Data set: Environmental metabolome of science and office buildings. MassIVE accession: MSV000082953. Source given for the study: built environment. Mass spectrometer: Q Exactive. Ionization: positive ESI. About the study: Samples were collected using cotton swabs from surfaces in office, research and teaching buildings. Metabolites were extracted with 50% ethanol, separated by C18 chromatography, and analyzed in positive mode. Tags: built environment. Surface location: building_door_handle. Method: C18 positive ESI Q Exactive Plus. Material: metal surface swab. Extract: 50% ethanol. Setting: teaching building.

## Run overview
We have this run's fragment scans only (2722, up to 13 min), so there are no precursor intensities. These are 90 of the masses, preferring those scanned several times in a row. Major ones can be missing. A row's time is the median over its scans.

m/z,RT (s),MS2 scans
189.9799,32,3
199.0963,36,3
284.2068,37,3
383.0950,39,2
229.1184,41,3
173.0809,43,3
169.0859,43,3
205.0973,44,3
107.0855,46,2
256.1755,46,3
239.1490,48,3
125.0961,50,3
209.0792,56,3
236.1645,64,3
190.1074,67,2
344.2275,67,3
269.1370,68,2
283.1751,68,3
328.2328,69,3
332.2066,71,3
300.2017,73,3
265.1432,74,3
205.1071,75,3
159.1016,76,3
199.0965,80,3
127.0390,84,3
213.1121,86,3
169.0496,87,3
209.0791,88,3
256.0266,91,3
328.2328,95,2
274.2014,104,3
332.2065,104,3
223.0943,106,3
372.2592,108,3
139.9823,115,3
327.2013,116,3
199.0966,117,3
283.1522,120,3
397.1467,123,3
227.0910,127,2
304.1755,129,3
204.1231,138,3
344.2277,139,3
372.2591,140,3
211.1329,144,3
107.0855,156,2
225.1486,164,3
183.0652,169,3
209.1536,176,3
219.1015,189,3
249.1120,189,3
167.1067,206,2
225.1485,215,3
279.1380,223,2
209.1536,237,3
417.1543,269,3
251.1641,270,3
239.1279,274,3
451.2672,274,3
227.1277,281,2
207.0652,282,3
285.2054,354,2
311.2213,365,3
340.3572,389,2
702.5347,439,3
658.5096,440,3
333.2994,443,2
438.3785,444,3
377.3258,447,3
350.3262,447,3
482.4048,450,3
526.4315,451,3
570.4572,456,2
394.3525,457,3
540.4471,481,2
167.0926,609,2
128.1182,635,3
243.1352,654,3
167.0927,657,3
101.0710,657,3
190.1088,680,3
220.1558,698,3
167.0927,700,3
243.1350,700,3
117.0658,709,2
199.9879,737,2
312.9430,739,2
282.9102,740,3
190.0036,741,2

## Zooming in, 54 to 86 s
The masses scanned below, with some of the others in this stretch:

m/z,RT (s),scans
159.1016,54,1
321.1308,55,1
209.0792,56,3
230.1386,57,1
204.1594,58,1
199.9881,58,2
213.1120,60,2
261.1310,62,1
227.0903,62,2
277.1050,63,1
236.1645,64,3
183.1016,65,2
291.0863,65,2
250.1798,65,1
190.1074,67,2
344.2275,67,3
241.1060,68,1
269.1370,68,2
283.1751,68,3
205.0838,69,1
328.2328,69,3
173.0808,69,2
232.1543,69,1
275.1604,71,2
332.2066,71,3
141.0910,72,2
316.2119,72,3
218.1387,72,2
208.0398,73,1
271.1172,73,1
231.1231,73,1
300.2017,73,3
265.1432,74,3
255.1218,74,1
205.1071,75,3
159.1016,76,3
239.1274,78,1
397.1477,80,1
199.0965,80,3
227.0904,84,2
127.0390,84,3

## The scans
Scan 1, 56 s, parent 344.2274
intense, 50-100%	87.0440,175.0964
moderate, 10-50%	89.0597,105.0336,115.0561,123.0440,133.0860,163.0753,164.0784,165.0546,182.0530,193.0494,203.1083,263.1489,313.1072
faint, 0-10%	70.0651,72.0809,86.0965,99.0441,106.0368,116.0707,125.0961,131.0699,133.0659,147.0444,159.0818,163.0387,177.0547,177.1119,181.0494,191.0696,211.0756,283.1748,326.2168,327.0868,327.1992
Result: [M+NH4]+ of C14H30O8, probably heptaethylene glycol, OCCOCCOCCOCCOCCOCCOCCO.
Peak formulas, by exact mass: 326.2168 = C14H32NO7+ loss of H2O; 283.1748 = C12H27O7+ (piece *OCCOCCOCCOCCOCCOCCO); 263.1489 = C12H23O6+; 177.1119 = C8H17O4+ (piece *CCOCCOCCOCCO); 175.0964 = C8H15O4+; 165.0546 = C9H9O3+; 163.0753 = C10H11O2+; 147.0444 = C9H7O2+; 133.0860 = C6H13O3+ (piece *CCOCCOCCO); 131.0699 = C6H11O3+; 125.0961 = C8H13O+; 123.0440 = C7H7O2+; 105.0336 = C7H5O+; 99.0441 = C5H7O2+; 89.0597 = C4H9O2+ (piece *CCOCCO); 87.0440 = C4H7O2+
Chance of each structure for C14H30O8 [M+NH4]+: heptaethylene glycol, OCCOCCOCCOCCOCCOCCOCCO (76%); other (24%)

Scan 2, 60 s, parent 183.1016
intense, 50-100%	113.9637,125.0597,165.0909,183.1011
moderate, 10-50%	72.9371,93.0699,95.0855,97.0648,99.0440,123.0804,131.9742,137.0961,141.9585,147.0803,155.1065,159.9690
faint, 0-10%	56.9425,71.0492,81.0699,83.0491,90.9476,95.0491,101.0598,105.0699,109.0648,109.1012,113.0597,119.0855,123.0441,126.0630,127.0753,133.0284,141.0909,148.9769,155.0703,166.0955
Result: Ion C10H15O3+, likely [M+H]+ of C10H14O3; structure open.
Peak formulas, by exact mass: 183.1011 = C10H15O3+ precursor; 165.0909 = C10H13O2+ loss of H2O; 155.1065 = C9H15O2+ loss of CO; 155.0703 = C8H11O3+ loss of C2H4; 147.0803 = C10H11O+ loss of 2 H2O; 141.0909 = C8H13O2+ loss of C2H2O; 137.0961 = C9H13O+ loss of CH2O2; 127.0753 = C7H11O2+ loss of C3H4O; 125.0597 = C7H9O2+ loss of C3H6O; 123.0804 = C8H11O+ loss of C2H4O2; 123.0441 = C7H7O2+ loss of C3H8O; 119.0855 = C9H11+ loss of CH2O2 + H2O; 109.1012 = C8H13+ loss of C2H2O3; 99.0440 = C5H7O2+ loss of C5H8O; 97.0648 = C6H9O+ loss of C4H6O2; 95.0855 = C7H11+ loss of C3H4O3; 95.0491 = C6H7O+ loss of C4H8O2; 93.0699 = C7H9+ loss of C3H6O3; 81.0699 = C6H9+ loss of C4H6O3; 71.0492 = C4H7O+ loss of C6H8O2

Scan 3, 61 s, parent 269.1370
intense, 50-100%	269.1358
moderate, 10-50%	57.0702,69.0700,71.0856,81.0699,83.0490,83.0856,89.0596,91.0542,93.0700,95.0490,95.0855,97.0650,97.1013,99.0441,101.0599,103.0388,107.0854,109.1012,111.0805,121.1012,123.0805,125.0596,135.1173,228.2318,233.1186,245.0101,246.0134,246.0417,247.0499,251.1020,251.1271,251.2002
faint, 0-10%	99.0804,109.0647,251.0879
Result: Mass differences fit H2O to 251.1271. Small ions: 135.1173 C10H15+, 125.0596 C7H9O2+, 123.0805 C8H11O+, 121.1012 C9H13+, 111.0805 C7H11O+, 109.1012 C8H13+, 109.0647 C7H9O+, 107.0854 C8H11+, 103.0388 C4H7O3+, 101.0599 C5H9O2+, 99.0804 C6H11O+, 99.0441 C5H7O2+, 97.1013 C7H13+, 97.0650 C6H9O+, 95.0855 C7H11+, 95.0490 C6H7O+, 93.0700 C7H9+, 91.0542 C7H7+, 89.0596 C4H9O2+, 83.0856 C6H11+, 83.0490 C5H7O+, 81.0699 C6H9+, 71.0856 C5H11+, 69.0700 C5H9+, 57.0702 C4H9+. Commonly read as 91.0542 (benzyl or tropylium), 89.0596 (polyethylene glycol unit), though other structures fit. No confident formula. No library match.

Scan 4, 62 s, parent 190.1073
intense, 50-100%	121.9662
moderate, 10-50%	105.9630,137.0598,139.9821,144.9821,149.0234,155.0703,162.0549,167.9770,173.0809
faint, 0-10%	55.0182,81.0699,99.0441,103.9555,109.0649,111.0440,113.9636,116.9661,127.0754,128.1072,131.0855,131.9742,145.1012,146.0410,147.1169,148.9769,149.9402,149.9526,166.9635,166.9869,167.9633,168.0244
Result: Ion C8H16NO4+, likely [M+NH4]+ of C8H12O4; structure open. Some main peaks are unassigned, so the spectrum may be mixed.

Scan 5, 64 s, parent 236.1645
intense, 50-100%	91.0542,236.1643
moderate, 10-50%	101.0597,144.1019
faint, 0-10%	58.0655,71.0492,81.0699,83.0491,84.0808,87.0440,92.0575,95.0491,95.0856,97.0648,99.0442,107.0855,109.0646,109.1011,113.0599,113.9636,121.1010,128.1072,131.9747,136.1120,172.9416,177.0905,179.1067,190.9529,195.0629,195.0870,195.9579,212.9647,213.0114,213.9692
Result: Composition C14H22NO2+; not identified further.
Peak formulas, by exact mass: 236.1643 = C14H22NO2+ precursor; 144.1019 = C7H14NO2+ loss of C7H8; 136.1120 = C9H14N+ loss of C5H8O2; 128.1072 = C7H14NO+ loss of C7H8O; 113.0599 = C6H9O2+ loss of C8H13N; 101.0597 = C5H9O2+ loss of C9H13N; 91.0542 = C7H7+ loss of C7H15NO2; 87.0440 = C4H7O2+ loss of C10H15N; 83.0491 = C5H7O+ loss of C9H15NO; 81.0699 = C6H9+ loss of C8H13NO2
Chance of each structure for C14H22NO2 [M]+: C[N+](C)(CCCCC(=O)O)Cc1ccccc1 (in silico) (17%); other (83%)

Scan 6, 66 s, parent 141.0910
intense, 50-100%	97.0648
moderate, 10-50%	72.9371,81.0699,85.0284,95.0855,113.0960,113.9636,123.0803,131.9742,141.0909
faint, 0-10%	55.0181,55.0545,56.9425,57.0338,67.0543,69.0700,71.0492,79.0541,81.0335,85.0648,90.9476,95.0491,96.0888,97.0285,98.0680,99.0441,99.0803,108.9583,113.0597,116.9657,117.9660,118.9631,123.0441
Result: Composition C8H13O2+; not identified further.
Peak formulas, by exact mass: 141.0909 = C8H13O2+ precursor; 123.0803 = C8H11O+ loss of H2O; 113.0960 = C7H13O+ loss of CO; 99.0803 = C6H11O+ loss of C2H2O; 97.0648 = C6H9O+ loss of C2H4O; 95.0855 = C7H11+ loss of CH2O2; 95.0491 = C6H7O+ loss of C2H6O; 85.0284 = C4H5O2+ loss of C4H8; 81.0699 = C6H9+ loss of C2H4O2; 71.0492 = C4H7O+ loss of C4H6O; 67.0543 = C5H7+ loss of C3H6O2; 55.0181 = C3H3O+ loss of C5H10O
Chance of each structure: 3-(oxan-2-yl)propanoic acid, O=C(O)CCC1CCCCO1 as [M+H-H2O]+ (8%); Dimedone, CC1(C)CC(=O)CC(=O)C1 as [M+H]+ (8%); 5-(1-hydroxy-2-methylpropyl)oxolan-2-one, CC(C)C(O)C1CCC(=O)O1 as [M+H-H2O]+ (6%); other (78%)

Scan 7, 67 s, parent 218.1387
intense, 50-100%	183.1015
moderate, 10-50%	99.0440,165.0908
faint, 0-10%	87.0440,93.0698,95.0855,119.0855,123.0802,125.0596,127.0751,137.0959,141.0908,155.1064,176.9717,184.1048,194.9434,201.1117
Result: Ion C10H20NO4+, likely [M+NH4]+ of C10H16O4; structure open.
Peak formulas, by exact mass: 183.1015 = C10H15O3+ loss of H2O + NH3; 165.0908 = C10H13O2+ loss of 2 H2O + NH3; 155.1064 = C9H15O2+ loss of CH5NO2; 141.0908 = C8H13O2+ loss of C2H7NO2; 137.0959 = C9H13O+; 127.0751 = C7H11O2+ loss of C3H9NO2; 123.0802 = C8H11O+; 99.0440 = C5H7O2+ loss of C5H13NO2; 87.0440 = C4H7O2+ loss of C6H13NO2
Chance of each structure for C10H16O4 [M+NH4]+: 6,9-dioxo-decanoic acid, CC(=O)CCC(=O)CCCCC(=O)O (18%); other (82%)

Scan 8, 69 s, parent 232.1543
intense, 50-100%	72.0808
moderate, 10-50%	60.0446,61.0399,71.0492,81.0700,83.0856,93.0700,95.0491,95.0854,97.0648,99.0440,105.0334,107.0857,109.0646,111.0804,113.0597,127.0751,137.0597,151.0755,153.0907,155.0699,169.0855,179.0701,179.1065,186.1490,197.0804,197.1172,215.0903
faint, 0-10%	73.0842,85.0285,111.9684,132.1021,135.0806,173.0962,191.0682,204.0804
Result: Composition C11H22NO4+; not identified further.
Peak formulas, by exact mass: 197.1172 = C11H17O3+ loss of H2O + NH3; 186.1490 = C10H20NO2+ loss of CH2O2; 179.1065 = C11H15O2+ loss of 2 H2O + NH3; 169.0855 = C9H13O3+; 155.0699 = C8H11O3+; 153.0907 = C9H13O2+; 151.0755 = C9H11O2+; 137.0597 = C8H9O2+; 135.0806 = C9H11O+; 127.0751 = C7H11O2+ loss of C4H11NO2; 113.0597 = C6H9O2+ loss of C5H13NO2; 111.0804 = C7H11O+ loss of C4H11NO3; 109.0646 = C7H9O+; 107.0857 = C8H11+; 105.0334 = C7H5O+; 99.0440 = C5H7O2+ loss of C6H15NO2; 97.0648 = C6H9O+ loss of C5H13NO3; 95.0854 = C7H11+ loss of C4H11NO4; 95.0491 = C6H7O+; 93.0700 = C7H9+; 85.0285 = C4H5O2+ loss of C7H17NO2; 83.0856 = C6H11+ loss of C5H11NO4; 81.0700 = C6H9+ loss of C5H13NO4; 71.0492 = C4H7O+ loss of C7H15NO3

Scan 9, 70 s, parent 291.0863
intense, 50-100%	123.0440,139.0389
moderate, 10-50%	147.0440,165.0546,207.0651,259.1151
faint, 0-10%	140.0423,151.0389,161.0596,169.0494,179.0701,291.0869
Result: epicatechin, C15H14O6, [M+H]+, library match (level 2). SMILES OC1Cc2c(O)cc(O)cc2OC1c1ccc(O)c(O)c1 The spectrum does not separate it from 3`,4,4`,5,7-Pentahydroxyflavan (Oc1cc(O)c2c(c1)OC(c1ccc(O)c(O)c1)CC2O).
Peak formulas, by exact mass: 291.0869 = C15H15O6+ precursor; 207.0651 = C11H11O4+ loss of C4H4O2; 179.0701 = C10H11O3+ loss of C5H4O3; 169.0494 = C8H9O4+ loss of C7H6O2; 165.0546 = C9H9O3+ loss of C6H6O3; 161.0596 = C10H9O2+ loss of C5H6O4; 151.0389 = C8H7O3+ loss of C7H8O3; 147.0440 = C9H7O2+ loss of C6H8O4; 139.0389 = C7H7O3+ loss of C8H8O3; 123.0440 = C7H7O2+ loss of C8H8O4

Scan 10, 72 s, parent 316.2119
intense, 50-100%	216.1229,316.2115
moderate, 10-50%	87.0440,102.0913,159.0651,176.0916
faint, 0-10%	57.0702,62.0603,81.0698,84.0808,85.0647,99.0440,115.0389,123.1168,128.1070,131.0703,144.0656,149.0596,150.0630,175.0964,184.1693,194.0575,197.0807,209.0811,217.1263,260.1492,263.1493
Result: Ion C16H30NO5+, likely [M+H]+ of C16H29NO5; structure open.
Peak formulas, by exact mass: 316.2115 = C16H30NO5+ precursor; 216.1229 = C10H18NO4+ loss of C6H12O; 176.0916 = C7H14NO4+ loss of C9H16O; 175.0964 = C8H15O4+ loss of C8H15NO; 159.0651 = C7H11O4+ loss of C9H19NO; 123.1168 = C9H15+ loss of C7H15NO5; 115.0389 = C5H7O3+; 102.0913 = C5H12NO+; 87.0440 = C4H7O2+; 85.0647 = C5H9O+; 84.0808 = C5H10N+
Chance of each structure for C16H29NO5 [M+H]+: COC(=O)CCC(=O)OCCN1C(C)(C)CC(O)CC1(C)C (49%); C=C(CC(=O)OC)OOCCN1C(C)(C)CC(O)CC1(C)C (6%); COC(=O)CCC(=O)OCCN1C(C)(C)CCC(O)C1(C)C (3%); other (42%)

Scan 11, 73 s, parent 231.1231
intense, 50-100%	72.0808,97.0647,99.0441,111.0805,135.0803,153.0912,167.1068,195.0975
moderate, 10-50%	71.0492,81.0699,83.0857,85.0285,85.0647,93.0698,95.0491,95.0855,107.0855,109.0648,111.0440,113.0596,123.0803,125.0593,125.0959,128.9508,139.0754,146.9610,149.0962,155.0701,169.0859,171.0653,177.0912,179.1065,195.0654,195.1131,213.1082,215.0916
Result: Mass differences fit 3 H2O to 177.0912, CH2O2 + H2O to 167.1068, C6H10O4 to 85.0647. Small ions: 171.0653 C8H11O4+, 155.0701 C8H11O3+, 153.0912 C9H13O2+, 125.0959 C8H13O+, 125.0593 C7H9O2+, 123.0803 C8H11O+, 113.0596 C6H9O2+, 111.0805 C7H11O+, 111.0440 C6H7O2+, 109.0648 C7H9O+, 107.0855 C8H11+, 99.0441 C5H7O2+, 97.0647 C6H9O+, 95.0855 C7H11+, 95.0491 C6H7O+, 93.0698 C7H9+, 85.0647 C5H9O+, 85.0285 C4H5O2+, 83.0857 C6H11+, 81.0699 C6H9+, 72.0808 C4H10N+, 71.0492 C4H7O+. No confident formula. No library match.

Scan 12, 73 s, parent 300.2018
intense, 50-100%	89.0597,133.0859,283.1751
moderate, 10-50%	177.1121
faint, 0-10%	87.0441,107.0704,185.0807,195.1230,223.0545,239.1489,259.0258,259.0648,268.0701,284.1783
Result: [M+NH4]+ of C12H26O7: Hexaethylene glycol, OCCOCCOCCOCCOCCOCCO.
Peak formulas, by exact mass: 283.1751 = C12H27O7+ loss of NH3; 133.0859 = C6H13O3+ (piece *CCOCCOCCO); 89.0597 = C4H9O2+ (piece *CCOCCO)
Chance of each structure for C12H26O7 [M+NH4]+: Hexaethylene glycol, OCCOCCOCCOCCOCCOCCO (94%); other (6%)

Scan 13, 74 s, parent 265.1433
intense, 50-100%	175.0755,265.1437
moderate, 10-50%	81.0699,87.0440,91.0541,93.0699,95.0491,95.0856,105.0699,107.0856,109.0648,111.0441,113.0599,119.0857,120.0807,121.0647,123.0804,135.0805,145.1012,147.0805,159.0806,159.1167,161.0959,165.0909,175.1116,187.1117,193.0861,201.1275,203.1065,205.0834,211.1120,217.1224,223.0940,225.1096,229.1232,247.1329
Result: Formula only (level 4): ion C15H21O4+; adduct uncertain.
Peak formulas, by exact mass: 265.1437 = C15H21O4+ precursor; 247.1329 = C15H19O3+ loss of H2O; 229.1232 = C15H17O2+ loss of 2 H2O; 217.1224 = C14H17O2+ loss of CH4O2; 211.1120 = C15H15O+ loss of 3 H2O; 203.1065 = C13H15O2+ loss of C2H6O2; 201.1275 = C14H17O+ loss of CH2O2 + H2O; 193.0861 = C11H13O3+ loss of C4H8O; 187.1117 = C13H15O+ loss of C2H6O3; 175.1116 = C12H15O+ loss of C3H6O3; 175.0755 = C11H11O2+ loss of C4H10O2; 165.0909 = C10H13O2+ loss of C5H8O2; 161.0959 = C11H13O+ loss of C4H8O3; 159.1167 = C12H15+ loss of C3H6O4; 159.0806 = C11H11O+ loss of C4H10O3; 147.0805 = C10H11O+ loss of C5H10O3; 145.1012 = C11H13+ loss of C4H8O4; 135.0805 = C9H11O+ loss of C6H10O3; 123.0804 = C8H11O+ loss of C7H10O3; 121.0647 = C8H9O+ loss of C7H12O3; 119.0857 = C9H11+ loss of C6H10O4; 113.0599 = C6H9O2+ loss of C9H12O2; 111.0441 = C6H7O2+ loss of C9H14O2; 109.0648 = C7H9O+ loss of C8H12O3; 107.0856 = C8H11+ loss of C7H10O4; 105.0699 = C8H9+ loss of C7H12O4; 95.0856 = C7H11+ loss of C8H10O4; 95.0491 = C6H7O+ loss of C9H14O3; 93.0699 = C7H9+ loss of C8H12O4; 91.0541 = C7H7+ loss of C8H14O4; 87.0440 = C4H7O2+ loss of C11H14O2; 81.0699 = C6H9+ loss of C9H12O4

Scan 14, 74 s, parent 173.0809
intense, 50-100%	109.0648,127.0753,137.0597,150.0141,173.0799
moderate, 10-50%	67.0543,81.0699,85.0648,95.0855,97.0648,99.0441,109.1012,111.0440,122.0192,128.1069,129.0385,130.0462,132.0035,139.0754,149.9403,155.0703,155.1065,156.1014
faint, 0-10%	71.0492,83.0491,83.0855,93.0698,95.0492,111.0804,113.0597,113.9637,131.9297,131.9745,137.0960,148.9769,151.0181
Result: This mass peaks at the same time as that of scan 4, and together they fit one molecule, C8H12O4, as [M+NH4]+ there and [M+H]+ here. So this ion is probably C8H13O4+.
Peak formulas, by exact mass: 173.0799 = C8H13O4+ precursor; 155.0703 = C8H11O3+ loss of H2O; 137.0597 = C8H9O2+ loss of 2 H2O; 127.0753 = C7H11O2+ loss of CH2O2; 113.0597 = C6H9O2+ loss of C2H4O2; 111.0804 = C7H11O+ loss of CH2O3; 111.0440 = C6H7O2+ loss of C2H6O2; 109.0648 = C7H9O+ loss of CH2O2 + H2O; 99.0441 = C5H7O2+ loss of C3H6O2; 97.0648 = C6H9O+ loss of C2H4O3; 95.0855 = C7H11+ loss of CH2O4; 95.0492 = C6H7O+ loss of C2H6O3; 93.0698 = C7H9+ loss of CH4O4; 85.0648 = C5H9O+ loss of C3H4O3; 83.0855 = C6H11+ loss of C2H2O4; 83.0491 = C5H7O+ loss of C3H6O3; 81.0699 = C6H9+ loss of C2H4O4; 71.0492 = C4H7O+ loss of C4H6O3; 67.0543 = C5H7+ loss of C3H6O4

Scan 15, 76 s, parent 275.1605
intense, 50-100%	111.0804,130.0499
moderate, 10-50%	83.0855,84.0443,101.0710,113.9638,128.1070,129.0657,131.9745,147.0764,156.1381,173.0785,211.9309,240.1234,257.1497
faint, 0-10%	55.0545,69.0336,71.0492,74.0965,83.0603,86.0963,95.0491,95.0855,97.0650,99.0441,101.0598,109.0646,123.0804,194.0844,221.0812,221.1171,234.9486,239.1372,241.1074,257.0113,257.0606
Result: Ion C12H23N2O5+, likely [M+H]+ of C12H22N2O5; structure open.
Peak formulas, by exact mass: 257.1497 = C12H21N2O4+ loss of H2O; 240.1234 = C12H18NO4+ loss of H2O + NH3; 156.1381 = C9H18NO+ loss of C3H5NO4; 147.0764 = C5H11N2O3+ loss of C7H12O2; 130.0499 = C5H8NO3+ loss of C7H15NO2; 129.0657 = C5H9N2O2+ loss of C7H14O3; 128.1070 = C7H14NO+ loss of C5H9NO4; 123.0804 = C8H11O+ loss of C4H12N2O4; 111.0804 = C7H11O+ loss of C5H12N2O4; 109.0646 = C7H9O+ loss of C5H14N2O4; 101.0710 = C4H9N2O+ loss of C8H14O4; 101.0598 = C5H9O2+ loss of C7H14N2O3; 99.0441 = C5H7O2+ loss of C7H16N2O3; 97.0650 = C6H9O+ loss of C6H14N2O4; 95.0855 = C7H11+ loss of C5H12N2O5; 95.0491 = C6H7O+ loss of C6H16N2O4; 86.0963 = C5H12N+ loss of C7H11NO5; 84.0443 = C4H6NO+ loss of C8H17NO4; 83.0855 = C6H11+ loss of C6H12N2O5; 83.0603 = C4H7N2+ loss of C8H16O5; 74.0965 = C4H12N+; 71.0492 = C4H7O+; 69.0336 = C4H5O+; 55.0545 = C4H7+
Chance of each structure for C12H22N2O5 [M+H]+: N(2)-(3-hydroxy-3-methylhexanoyl)-glutamine, CCCC(C)(O)CC(=O)NC(CCC(N)=O)C(=O)O (10%); 5-amino-2-(3-hydroxyheptanoylamino)-5-oxopentanoic acid, CCCCC(O)CC(=O)NC(CCC(N)=O)C(=O)O (in silico) (3%); other (87%)

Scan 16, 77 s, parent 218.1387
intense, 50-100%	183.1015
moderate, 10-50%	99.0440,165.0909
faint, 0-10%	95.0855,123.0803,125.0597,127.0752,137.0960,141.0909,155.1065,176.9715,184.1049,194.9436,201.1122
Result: Composition C10H20NO4+; not identified further.
Peak formulas, by exact mass: 183.1015 = C10H15O3+ loss of H2O + NH3; 165.0909 = C10H13O2+ loss of 2 H2O + NH3; 155.1065 = C9H15O2+ loss of CH5NO2; 127.0752 = C7H11O2+ loss of C3H9NO2; 123.0803 = C8H11O+; 99.0440 = C5H7O2+ loss of C5H13NO2

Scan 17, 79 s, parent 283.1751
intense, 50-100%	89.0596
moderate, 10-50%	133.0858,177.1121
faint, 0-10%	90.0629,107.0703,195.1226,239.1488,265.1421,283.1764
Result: Hexaethylene glycol, C12H26O7, [M+H]+, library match (level 2). SMILES OCCOCCOCCOCCOCCOCCO. (Organic oxygen compounds / Organooxygen compounds).
Peak formulas, by exact mass: 283.1764 = C12H27O7+ precursor; 239.1488 = C10H23O6+ loss of C2H4O; 195.1226 = C8H19O5+ (piece *OCCOCCOCCOCCO); 177.1121 = C8H17O4+ (piece *CCOCCOCCOCCO); 133.0858 = C6H13O3+ (piece *CCOCCOCCO); 89.0596 = C4H9O2+ (piece *CCOCCO)

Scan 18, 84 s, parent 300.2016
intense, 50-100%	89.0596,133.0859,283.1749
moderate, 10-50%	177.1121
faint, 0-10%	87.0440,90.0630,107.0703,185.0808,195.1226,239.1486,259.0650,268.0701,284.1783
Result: [M+NH4]+ of C12H26O7: Hexaethylene glycol, OCCOCCOCCOCCOCCOCCO. Likely class: Organooxygen compounds.
Peak formulas, by exact mass: 283.1749 = C12H27O7+ loss of NH3; 133.0859 = C6H13O3+ (piece *CCOCCOCCO); 89.0596 = C4H9O2+ (piece *CCOCCO)
Chance of each structure for C12H26O7 [M+NH4]+: Hexaethylene glycol, OCCOCCOCCOCCOCCOCCO (94%); other (6%)

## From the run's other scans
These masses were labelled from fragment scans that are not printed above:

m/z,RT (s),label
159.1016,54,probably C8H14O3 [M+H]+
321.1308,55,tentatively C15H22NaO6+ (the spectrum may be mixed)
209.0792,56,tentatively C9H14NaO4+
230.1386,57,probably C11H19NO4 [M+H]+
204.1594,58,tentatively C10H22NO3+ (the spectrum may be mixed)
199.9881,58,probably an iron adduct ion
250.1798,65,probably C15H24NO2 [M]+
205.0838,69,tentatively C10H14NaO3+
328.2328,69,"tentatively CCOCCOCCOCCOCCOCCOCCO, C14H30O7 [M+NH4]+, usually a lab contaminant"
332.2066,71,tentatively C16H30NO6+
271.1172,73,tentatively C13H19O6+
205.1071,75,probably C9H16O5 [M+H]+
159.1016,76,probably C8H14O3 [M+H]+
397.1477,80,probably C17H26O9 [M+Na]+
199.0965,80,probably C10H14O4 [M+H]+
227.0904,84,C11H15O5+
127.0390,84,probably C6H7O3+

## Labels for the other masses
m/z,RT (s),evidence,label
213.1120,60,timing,probably [M+H-NH3]+ of the molecule that gives 230.1386 (C11H19NO4)
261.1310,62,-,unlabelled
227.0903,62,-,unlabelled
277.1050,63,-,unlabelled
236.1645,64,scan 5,C14H22NO2+
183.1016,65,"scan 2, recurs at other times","probably C10H14O3 [M+H]+ (perhaps background, or a peak's tail)"
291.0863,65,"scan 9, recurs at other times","putatively epicatechin or an isomer, C15H14O6 [M+H]+ (perhaps background, or a peak's tail)"
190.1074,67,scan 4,probably C8H12O4 [M+NH4]+ (the spectrum may be mixed)
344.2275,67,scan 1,"likely heptaethylene glycol, C14H30O8 [M+NH4]+, usually a lab contaminant"
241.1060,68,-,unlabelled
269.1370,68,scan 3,unlabelled
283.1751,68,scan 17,"putatively Hexaethylene glycol, C12H26O7 [M+H]+, usually a lab contaminant"
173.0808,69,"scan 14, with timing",probably [M+H]+ of the molecule that gives 190.1074 (C8H12O4)
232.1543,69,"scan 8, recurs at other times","C11H22NO4+ (perhaps background, or a peak's tail)"
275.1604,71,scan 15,probably C12H22N2O5 [M+H]+
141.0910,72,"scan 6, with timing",probably [M+H-H2O]+ of the molecule that gives 159.1016 (C8H14O3)
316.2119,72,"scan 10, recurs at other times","probably C16H29NO5 [M+H]+ (perhaps background, or a peak's tail)"
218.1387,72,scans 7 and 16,probably C10H16O4 [M+NH4]+
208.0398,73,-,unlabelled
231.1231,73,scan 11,unlabelled
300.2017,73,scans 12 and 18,"Hexaethylene glycol, C12H26O7 [M+NH4]+, usually a lab contaminant"
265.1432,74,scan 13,C15H21O4+
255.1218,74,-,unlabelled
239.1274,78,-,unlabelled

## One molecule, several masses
- At 57 s, 2 masses probably come from one molecule, C11H19NO4: 230.1386 [M+H]+ and 213.1120 [M+H-NH3]+.
- At 67 s, 2 masses probably come from one molecule, C8H12O4: 190.1074 [M+NH4]+ and 173.0808 [M+H]+.
- At 76 s, 2 masses probably come from one molecule, C8H14O3: 159.1016 [M+H]+ and 141.0910 [M+H-H2O]+.